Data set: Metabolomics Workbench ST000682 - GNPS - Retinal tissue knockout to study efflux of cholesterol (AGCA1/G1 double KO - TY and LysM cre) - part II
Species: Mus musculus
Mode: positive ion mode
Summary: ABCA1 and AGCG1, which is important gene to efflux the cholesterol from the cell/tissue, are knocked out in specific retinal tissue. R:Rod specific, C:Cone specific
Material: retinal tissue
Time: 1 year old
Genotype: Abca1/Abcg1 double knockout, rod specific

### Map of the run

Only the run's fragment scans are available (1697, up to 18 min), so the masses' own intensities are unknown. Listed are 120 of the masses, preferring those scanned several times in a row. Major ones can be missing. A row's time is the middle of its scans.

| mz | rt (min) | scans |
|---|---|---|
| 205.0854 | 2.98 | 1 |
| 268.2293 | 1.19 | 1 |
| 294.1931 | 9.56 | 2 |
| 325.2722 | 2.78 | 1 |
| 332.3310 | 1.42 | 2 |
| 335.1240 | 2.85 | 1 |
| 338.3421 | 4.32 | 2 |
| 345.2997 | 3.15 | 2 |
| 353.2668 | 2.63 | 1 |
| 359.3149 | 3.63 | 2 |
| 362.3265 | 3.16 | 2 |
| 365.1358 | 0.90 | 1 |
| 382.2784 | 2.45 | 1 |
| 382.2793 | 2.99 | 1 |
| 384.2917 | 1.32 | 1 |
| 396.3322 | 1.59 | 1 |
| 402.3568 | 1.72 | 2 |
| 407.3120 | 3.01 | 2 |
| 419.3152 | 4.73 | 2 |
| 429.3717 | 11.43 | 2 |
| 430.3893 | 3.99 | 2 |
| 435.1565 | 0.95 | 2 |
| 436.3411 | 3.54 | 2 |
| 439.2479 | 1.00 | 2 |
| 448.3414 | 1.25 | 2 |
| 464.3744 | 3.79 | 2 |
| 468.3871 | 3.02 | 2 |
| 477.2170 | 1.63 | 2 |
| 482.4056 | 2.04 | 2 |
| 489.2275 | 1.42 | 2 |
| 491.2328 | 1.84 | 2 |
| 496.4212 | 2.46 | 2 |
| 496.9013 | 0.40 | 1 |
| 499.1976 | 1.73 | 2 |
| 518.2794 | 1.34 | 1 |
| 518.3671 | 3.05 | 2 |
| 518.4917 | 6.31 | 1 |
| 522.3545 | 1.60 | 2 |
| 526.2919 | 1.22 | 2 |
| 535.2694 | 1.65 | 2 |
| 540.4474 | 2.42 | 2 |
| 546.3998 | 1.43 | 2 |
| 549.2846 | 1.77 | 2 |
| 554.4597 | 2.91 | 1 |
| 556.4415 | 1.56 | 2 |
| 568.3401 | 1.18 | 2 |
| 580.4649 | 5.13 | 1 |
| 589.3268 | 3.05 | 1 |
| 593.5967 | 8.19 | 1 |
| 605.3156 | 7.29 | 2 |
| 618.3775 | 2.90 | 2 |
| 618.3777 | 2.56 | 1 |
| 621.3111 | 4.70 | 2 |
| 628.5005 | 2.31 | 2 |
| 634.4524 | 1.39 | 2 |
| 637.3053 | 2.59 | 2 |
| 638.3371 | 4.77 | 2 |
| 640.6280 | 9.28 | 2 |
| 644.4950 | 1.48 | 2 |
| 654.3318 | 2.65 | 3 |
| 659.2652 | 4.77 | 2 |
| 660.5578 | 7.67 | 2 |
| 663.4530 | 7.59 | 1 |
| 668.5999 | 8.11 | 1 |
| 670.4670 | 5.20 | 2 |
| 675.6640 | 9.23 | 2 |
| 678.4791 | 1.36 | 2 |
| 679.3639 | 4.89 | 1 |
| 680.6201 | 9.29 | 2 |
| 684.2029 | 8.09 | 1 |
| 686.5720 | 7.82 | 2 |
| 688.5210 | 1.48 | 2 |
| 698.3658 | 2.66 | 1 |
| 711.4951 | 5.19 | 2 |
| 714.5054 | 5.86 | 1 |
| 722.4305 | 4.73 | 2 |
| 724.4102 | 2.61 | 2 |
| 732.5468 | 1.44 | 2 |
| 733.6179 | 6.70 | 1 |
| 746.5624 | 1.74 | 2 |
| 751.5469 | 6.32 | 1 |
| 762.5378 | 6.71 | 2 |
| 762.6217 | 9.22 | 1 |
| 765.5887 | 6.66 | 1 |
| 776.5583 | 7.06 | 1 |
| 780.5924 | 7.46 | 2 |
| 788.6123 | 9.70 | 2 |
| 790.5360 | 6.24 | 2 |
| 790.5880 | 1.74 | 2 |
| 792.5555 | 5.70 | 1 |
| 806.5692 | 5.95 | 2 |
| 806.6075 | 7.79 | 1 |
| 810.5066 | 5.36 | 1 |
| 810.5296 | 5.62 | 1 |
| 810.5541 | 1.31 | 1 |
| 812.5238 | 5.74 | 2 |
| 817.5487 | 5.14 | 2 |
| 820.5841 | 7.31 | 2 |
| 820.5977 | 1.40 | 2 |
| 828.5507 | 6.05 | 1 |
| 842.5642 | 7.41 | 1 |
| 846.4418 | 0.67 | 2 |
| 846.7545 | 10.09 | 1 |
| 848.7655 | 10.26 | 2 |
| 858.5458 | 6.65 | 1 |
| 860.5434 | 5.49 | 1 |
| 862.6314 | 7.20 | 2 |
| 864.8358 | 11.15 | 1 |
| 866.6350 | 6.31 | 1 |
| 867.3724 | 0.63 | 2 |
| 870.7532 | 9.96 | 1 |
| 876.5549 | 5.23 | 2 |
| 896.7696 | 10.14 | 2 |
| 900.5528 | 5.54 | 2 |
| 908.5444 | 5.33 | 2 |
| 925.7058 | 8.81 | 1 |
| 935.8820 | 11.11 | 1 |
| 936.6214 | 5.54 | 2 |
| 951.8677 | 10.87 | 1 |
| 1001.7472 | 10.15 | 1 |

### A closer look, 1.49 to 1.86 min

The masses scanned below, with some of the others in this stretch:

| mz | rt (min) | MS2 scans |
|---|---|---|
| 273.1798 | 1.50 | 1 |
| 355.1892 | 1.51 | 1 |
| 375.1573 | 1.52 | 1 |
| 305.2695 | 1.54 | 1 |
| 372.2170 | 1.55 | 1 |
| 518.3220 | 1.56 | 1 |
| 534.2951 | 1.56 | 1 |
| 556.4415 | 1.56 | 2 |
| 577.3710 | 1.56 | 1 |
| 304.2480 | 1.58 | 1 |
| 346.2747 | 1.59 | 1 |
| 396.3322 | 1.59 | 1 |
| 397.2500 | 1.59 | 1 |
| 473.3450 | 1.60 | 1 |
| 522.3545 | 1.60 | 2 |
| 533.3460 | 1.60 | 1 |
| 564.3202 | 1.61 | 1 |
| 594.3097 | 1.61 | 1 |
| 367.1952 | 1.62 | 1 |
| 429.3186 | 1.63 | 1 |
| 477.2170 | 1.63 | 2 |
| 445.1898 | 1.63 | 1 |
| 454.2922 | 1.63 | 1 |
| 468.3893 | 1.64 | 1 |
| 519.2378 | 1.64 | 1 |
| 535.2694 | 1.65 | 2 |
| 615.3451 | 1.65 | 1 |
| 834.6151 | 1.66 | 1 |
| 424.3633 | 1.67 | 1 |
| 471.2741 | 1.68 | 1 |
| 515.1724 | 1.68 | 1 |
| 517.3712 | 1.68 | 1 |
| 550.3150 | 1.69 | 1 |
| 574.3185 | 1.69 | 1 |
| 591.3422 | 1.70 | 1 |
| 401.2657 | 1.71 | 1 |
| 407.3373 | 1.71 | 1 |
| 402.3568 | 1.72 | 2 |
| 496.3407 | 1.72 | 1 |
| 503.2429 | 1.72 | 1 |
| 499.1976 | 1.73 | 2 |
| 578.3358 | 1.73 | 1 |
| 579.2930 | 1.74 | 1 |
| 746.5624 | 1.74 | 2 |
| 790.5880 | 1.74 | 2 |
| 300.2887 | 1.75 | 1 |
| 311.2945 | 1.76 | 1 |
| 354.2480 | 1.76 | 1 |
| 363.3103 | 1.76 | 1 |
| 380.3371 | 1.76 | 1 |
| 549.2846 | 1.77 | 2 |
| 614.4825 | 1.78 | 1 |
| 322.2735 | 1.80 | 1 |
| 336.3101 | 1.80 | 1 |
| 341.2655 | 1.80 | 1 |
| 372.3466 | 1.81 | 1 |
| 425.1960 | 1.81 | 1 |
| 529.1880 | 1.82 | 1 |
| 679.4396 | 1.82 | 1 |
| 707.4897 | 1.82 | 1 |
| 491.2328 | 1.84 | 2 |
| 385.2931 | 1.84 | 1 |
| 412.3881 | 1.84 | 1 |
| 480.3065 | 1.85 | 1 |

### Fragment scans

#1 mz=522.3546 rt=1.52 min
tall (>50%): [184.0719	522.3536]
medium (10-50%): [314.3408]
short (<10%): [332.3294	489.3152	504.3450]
The ion is C26H53NO7P+. Estimated probability 0.99. Likely class: Glycerophospholipids.
Fragment ions: 314.3408 C20H44NO+ | 332.3294 C23H42N+ | 504.3450 C26H51NO6P+ loss of H2O | 522.3536 C26H53NO7P+ precursor

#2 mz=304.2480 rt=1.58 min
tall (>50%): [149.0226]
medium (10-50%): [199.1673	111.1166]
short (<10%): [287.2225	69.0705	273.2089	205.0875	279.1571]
Ion formula probably C16H34NO4+.

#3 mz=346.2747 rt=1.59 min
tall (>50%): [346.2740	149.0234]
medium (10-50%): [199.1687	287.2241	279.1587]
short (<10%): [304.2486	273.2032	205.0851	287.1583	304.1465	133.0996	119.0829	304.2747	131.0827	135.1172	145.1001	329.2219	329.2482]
Ion formula probably C22H36NO2+.

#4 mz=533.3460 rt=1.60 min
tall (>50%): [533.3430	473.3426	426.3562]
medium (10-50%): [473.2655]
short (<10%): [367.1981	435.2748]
Ion formula probably C26H54KO8+. This ion alone may not settle the call.

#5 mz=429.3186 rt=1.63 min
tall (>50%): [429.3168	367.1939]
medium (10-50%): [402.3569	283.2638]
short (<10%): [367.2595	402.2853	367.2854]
The ion is C22H46NaO6+. This ion alone may not settle the call.

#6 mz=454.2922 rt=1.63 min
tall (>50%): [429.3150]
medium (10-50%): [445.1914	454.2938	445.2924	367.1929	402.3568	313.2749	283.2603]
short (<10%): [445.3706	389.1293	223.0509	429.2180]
Ion formula probably C21H45NO7P+. Much of the strong signal is not assigned to this ion.

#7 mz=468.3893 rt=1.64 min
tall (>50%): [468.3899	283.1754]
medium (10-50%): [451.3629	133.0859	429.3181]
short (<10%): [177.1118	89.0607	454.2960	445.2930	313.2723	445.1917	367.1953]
Likely formula C24H50O7 ([M+NH4]+, ion C24H54NO7+). Estimated probability 0.91. Likely class: Organooxygen compounds. This scan alone may not settle the call.
Structure candidates for C24H50O7 [M+NH4]+, most likely first: Hexaethylene glycol monododecyl ether, CCCCCCCCCCCCOCCOCCOCCOCCOCCOCCO: 0.41 | CCCCCCCCCCC(C)OCCOCCOCCOCCOCCOCCO (in silico): 0.04 | CCCCCCCC(CCCC)OCCOCCOCCOCCOCCOCCO: 0.03 | something else: 0.52
Fragment ions: 283.1754 C12H27O7+ | 451.3629 C24H51O7+ loss of NH3 | 468.3899 C24H54NO7+ precursor

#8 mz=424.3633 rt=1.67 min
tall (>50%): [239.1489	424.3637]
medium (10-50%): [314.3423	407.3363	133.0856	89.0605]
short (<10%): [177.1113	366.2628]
The ion is C22H50NO6+. Estimated probability 0.99. Likely class: Organooxygen compounds.
Fragment ions: 239.1489 C10H23O6+ | 314.3423 C20H44NO+ | 407.3363 C22H47O6+ loss of NH3 | 424.3637 C22H50NO6+ precursor

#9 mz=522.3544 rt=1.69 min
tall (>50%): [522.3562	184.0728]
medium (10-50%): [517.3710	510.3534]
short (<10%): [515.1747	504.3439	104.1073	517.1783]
Level 3: LPC 18:1 | C26H52NO7P | [M+H]+.
Fragment ions: 104.1073 C5H14NO+ | 184.0728 C5H15NO4P+ | 504.3439 C26H51NO6P+ loss of H2O | 522.3562 C26H53NO7P+ precursor

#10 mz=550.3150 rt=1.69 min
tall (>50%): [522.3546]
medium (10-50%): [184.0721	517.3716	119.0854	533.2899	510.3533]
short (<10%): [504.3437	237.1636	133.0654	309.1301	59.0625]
Precursor loses NH3 to 533.2899. By mass alone: 119.0854 C9H11+. No formula scored well. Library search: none.

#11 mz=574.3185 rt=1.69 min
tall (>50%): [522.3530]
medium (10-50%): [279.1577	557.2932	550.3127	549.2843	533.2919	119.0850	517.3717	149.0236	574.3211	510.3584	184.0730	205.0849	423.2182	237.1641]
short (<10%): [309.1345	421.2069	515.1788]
Precursor loses NH3 to 557.2932. By mass alone: 119.0850 C9H11+. No formula scored well. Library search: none.

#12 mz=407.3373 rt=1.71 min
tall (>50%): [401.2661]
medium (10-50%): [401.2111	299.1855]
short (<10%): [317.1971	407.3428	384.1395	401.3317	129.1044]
Ion formula probably C22H47O6+. This scan alone may not settle the call. Much of the strong signal is not assigned to this ion.

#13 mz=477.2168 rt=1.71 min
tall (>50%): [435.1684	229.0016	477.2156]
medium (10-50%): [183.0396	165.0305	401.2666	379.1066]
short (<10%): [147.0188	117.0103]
Ion formula probably C22H39O7P2+. Estimated probability 0.74.
Fragment ions: 165.0305 C5H10O4P+ | 229.0016 C5H11O6P2+ | 379.1066 C15H25O7P2+ loss of C7H14 | 435.1684 C19H33O7P2+ loss of C3H6 | 477.2156 C22H39O7P2+ precursor

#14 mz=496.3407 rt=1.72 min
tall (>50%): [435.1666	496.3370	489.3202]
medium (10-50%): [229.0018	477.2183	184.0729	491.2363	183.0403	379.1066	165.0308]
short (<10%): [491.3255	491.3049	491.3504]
The ion is C24H51NO7P+. This scan alone may not settle the call. Much of the strong signal is not assigned to this ion.

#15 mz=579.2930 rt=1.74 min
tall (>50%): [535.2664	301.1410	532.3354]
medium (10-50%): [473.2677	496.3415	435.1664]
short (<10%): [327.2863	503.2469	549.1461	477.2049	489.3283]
Ion formula probably C32H44NaO8+. Estimated probability 0.51.
Fragment ions: 301.1410 C16H22NaO4+

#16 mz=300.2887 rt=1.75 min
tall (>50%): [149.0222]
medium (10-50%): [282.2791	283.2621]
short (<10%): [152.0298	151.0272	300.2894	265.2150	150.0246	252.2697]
Ion formula probably C18H38NO2+. Much of the strong signal is not assigned to this ion.

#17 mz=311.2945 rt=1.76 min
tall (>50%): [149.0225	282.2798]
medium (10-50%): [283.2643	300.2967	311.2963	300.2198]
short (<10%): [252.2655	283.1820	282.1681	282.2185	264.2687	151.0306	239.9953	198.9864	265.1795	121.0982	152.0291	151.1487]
Ion formula probably C20H39O2+. This scan alone may not settle the call. Much of the strong signal is not assigned to this ion.

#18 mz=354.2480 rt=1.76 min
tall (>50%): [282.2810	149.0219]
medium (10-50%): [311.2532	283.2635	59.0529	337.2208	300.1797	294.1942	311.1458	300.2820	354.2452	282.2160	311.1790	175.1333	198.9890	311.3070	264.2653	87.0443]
Ion formula probably C16H36NO7+. The call may need more than this one scan. Much of the strong signal is not assigned to this ion.

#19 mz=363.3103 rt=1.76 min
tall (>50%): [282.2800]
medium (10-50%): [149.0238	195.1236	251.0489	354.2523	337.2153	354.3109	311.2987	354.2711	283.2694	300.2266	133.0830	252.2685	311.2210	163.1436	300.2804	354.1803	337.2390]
Ion formula probably C20H43O5+. This scan alone may not settle the call. Much of the strong signal is not assigned to this ion.

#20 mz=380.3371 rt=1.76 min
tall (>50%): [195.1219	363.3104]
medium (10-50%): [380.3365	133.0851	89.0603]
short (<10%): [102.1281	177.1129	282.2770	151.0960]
[M+NH4]+ of C20H42O5; probably 3,6,9,12-Tetraoxatetracosan-1-ol, CCCCCCCCCCCCOCCOCCOCCOCCO or a near isomer. Estimated probability 0.79. Likely class: Organooxygen compounds.
Fragment ions: 151.0960 C6H15O4+ | 195.1219 C8H19O5+ | 363.3104 C20H43O5+ loss of NH3 | 380.3365 C20H46NO5+ precursor

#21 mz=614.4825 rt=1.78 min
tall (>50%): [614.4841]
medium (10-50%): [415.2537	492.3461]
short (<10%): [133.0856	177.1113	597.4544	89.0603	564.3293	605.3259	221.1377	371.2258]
Likely formula C31H64O10 ([M+NH4]+, ion C31H68NO10+). Estimated probability 0.82.
Structure candidates for C31H64O10 [M+NH4]+, most likely first: CCCCCCCCCCCCCOCCOCCOCCOCCOCCOCCOCCOCCOCCO: 0.05 | CCCCCCCC(CCCCC)OCCOCCOCCOCCOCCOCCOCCOCCOCCO: 0.05 | CCCCCCCCCCCC(C)OCCOCCOCCOCCOCCOCCOCCOCCOCCO (in silico): 0.03 | something else: 0.87
Fragment ions: 89.0603 C4H9O2+ | 133.0856 C6H13O3+ | 177.1113 C8H17O4+ | 221.1377 C10H21O5+ | 371.2258 C16H35O9+ | 415.2537 C18H39O10+ | 597.4544 C31H65O10+ loss of NH3 | 614.4841 C31H68NO10+ precursor

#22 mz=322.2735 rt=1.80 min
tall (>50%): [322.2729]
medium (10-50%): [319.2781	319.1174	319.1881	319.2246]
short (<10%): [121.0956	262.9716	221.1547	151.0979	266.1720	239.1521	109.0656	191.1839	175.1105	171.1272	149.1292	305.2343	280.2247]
Ion formula probably C20H36NO2+.

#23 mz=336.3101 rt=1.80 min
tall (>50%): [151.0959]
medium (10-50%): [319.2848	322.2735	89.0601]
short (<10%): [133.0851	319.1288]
[M+NH4]+ of C18H38O4; probably Triethylene Glycol Monododecyl Ether, CCCCCCCCCCCCOCCOCCOCCO or a near isomer. Estimated probability 0.78.
Fragment ions: 151.0959 C6H15O4+ | 319.2848 C18H39O4+ loss of NH3

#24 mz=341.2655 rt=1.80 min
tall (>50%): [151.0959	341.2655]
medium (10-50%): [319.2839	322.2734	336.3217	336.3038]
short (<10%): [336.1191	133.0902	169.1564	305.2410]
Comes out with scan 23, and together they fit one molecule, C18H38O4, as [M+NH4]+ there and [M+Na]+ here. [M+Na]+ of C18H38O4; probably Triethylene Glycol Monododecyl Ether, CCCCCCCCCCCCOCCOCCOCCO or a near isomer. Estimated probability 0.74. Likely class: Organooxygen compounds. This ion alone may not settle the call.
Fragment ions: 151.0959 C6H15O4+ | 341.2655 C18H38NaO4+ precursor

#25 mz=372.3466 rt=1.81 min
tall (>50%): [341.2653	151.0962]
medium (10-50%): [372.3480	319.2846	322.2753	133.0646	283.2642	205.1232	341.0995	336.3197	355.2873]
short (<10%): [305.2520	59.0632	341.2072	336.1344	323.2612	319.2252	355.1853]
Ion formula probably C22H46NO3+. This scan alone may not settle the call. Much of the strong signal is not assigned to this ion.

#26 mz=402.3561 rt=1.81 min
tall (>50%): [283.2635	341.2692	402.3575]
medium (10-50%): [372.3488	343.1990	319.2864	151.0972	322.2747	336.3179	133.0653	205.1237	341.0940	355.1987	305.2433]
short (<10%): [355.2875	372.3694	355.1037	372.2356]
Candidate ion formulas, none certain: C23H48NO4+, score 0.41. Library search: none.

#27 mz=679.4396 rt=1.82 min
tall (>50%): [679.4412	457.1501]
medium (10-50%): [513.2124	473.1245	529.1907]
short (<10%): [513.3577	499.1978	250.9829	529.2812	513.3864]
Ion formula probably C33H68KO11+. This ion alone may not settle the call. Much of the strong signal is not assigned to this ion.

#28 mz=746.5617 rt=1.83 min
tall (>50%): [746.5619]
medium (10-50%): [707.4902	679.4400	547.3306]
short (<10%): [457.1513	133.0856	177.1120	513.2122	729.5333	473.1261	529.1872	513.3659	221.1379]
Ion formula probably C37H80NO13+. This scan alone may not settle the call.

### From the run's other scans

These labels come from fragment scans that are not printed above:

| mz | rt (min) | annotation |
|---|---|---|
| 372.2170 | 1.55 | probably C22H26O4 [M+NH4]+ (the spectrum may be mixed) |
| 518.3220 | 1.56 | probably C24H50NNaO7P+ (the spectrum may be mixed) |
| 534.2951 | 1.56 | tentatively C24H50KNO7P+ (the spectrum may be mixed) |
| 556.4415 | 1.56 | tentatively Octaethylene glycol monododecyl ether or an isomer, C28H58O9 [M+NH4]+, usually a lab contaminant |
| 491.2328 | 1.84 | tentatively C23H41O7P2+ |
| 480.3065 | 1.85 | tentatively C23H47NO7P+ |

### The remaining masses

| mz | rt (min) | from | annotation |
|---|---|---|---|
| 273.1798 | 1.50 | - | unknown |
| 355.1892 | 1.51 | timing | probably [M+H]+ of the molecule that gives 372.2170 (C22H26O4) |
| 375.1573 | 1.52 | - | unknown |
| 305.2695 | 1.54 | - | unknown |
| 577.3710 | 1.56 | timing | probably [M+K]+ of the molecule that gives 556.4415 (tentatively Octaethylene glycol monododecyl ether or an isomer), usually a lab contaminant |
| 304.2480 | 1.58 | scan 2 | tentatively C16H34NO4+ |
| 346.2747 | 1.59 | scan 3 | tentatively C22H36NO2+ |
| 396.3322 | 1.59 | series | likely an ethoxylated polymer, in a series with steps of C2H4O |
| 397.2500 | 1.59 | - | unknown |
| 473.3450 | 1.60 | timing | probably [M+Na]+ of the molecule that gives 468.3893 (C24H50O7), in a PEG-type series, so probably a contaminant |
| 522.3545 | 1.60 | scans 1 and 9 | LPC 18:1, C26H52NO7P [M+H]+ |
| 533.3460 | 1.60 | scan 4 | tentatively C26H54KO8+, in a PEG-type series, so probably a contaminant |
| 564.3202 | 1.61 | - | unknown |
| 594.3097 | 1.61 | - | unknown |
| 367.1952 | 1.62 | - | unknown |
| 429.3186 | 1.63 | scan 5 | probably C22H46NaO6+, in a PEG-type series, so probably a contaminant |
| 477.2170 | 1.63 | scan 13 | tentatively C22H39O7P2+ |
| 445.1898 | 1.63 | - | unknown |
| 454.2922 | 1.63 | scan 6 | tentatively C21H45NO7P+ (the spectrum may be mixed) |
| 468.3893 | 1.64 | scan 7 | probably C24H50O7 [M+NH4]+, in a PEG-type series, so probably a contaminant |
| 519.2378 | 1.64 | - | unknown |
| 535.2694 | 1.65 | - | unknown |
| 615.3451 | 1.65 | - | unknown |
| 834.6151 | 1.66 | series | likely an ethoxylated polymer, in a series with steps of C2H4O |
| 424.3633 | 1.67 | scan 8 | C22H50NO6+, in a PEG-type series, so probably a contaminant |
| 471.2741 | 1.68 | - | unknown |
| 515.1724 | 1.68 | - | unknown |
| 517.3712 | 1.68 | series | likely an ethoxylated polymer, in a series with steps of C2H4O |
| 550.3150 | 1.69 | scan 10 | unknown |
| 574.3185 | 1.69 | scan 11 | unknown |
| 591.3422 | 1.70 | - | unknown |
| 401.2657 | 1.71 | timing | probably [M+K]+ of the molecule that gives 380.3371 (likely 3,6,9,12-Tetraoxatetracosan-1-ol or an isomer), usually a lab contaminant |
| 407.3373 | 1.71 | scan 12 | tentatively C22H47O6+ (the spectrum may be mixed) |
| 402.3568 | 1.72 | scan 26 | unknown |
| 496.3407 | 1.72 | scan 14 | probably C24H51NO7P+ (the spectrum may be mixed) |
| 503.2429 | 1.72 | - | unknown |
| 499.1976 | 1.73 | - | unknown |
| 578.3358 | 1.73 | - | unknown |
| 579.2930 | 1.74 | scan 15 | tentatively C32H44NaO8+ |
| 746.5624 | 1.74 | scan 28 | tentatively C37H80NO13+, in a PEG-type series, so probably a contaminant |
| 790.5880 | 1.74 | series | likely an ethoxylated polymer, in a series with steps of C2H4O |
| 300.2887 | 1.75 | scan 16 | tentatively C18H38NO2+ (the spectrum may be mixed) |
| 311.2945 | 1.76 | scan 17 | tentatively C20H39O2+ (the spectrum may be mixed) |
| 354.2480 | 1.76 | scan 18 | tentatively C16H36NO7+ (the spectrum may be mixed) |
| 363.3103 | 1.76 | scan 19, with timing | probably [M+H]+ of the molecule that gives 380.3371 (likely 3,6,9,12-Tetraoxatetracosan-1-ol or an isomer), usually a lab contaminant |
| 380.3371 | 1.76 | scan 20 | likely 3,6,9,12-Tetraoxatetracosan-1-ol or an isomer, C20H42O5 [M+NH4]+, usually a lab contaminant |
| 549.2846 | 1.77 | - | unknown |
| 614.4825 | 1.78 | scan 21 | probably C31H64O10 [M+NH4]+, in a PEG-type series, so probably a contaminant |
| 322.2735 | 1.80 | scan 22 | tentatively C20H36NO2+ |
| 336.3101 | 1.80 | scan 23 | likely Triethylene Glycol Monododecyl Ether or an isomer, C18H38O4 [M+NH4]+, usually a lab contaminant |
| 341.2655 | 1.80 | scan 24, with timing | probably [M+Na]+ of the molecule that gives 336.3101 (likely Triethylene Glycol Monododecyl Ether or an isomer), usually a lab contaminant |
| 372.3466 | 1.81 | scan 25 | tentatively C22H46NO3+ (the spectrum may be mixed) |
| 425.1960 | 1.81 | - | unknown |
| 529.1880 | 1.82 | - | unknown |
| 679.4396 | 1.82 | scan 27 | tentatively C33H68KO11+ (the spectrum may be mixed), in a PEG-type series, so probably a contaminant |
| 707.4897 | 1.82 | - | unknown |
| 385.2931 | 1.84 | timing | probably [M+Na]+ of the molecule that gives 380.3371 (likely 3,6,9,12-Tetraoxatetracosan-1-ol or an isomer), usually a lab contaminant |
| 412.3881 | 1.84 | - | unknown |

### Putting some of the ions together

- At 1.55 min, 2 masses probably come from one molecule, C22H26O4: 372.2170 [M+NH4]+ and 355.1892 [M+H]+.
- At 1.56 min, 2 masses probably come from one molecule, tentatively Octaethylene glycol monododecyl ether or an isomer (C28H58O9), usually a lab contaminant: 556.4415 [M+NH4]+ and 577.3710 [M+K]+.
- At 1.64 min, 2 masses probably come from one molecule, C24H50O7, in a PEG-type series, so probably a contaminant: 468.3893 [M+NH4]+ and 473.3450 [M+Na]+.
- At 1.76 min, 4 masses probably come from one molecule, likely 3,6,9,12-Tetraoxatetracosan-1-ol or an isomer (C20H42O5), usually a lab contaminant: 380.3371 [M+NH4]+, 363.3103 [M+H]+, 385.2931 [M+Na]+ and 401.2657 [M+K]+.
- At 1.80 min, 2 masses probably come from one molecule, likely Triethylene Glycol Monododecyl Ether or an isomer (C18H38O4), usually a lab contaminant: 336.3101 [M+NH4]+ and 341.2655 [M+Na]+.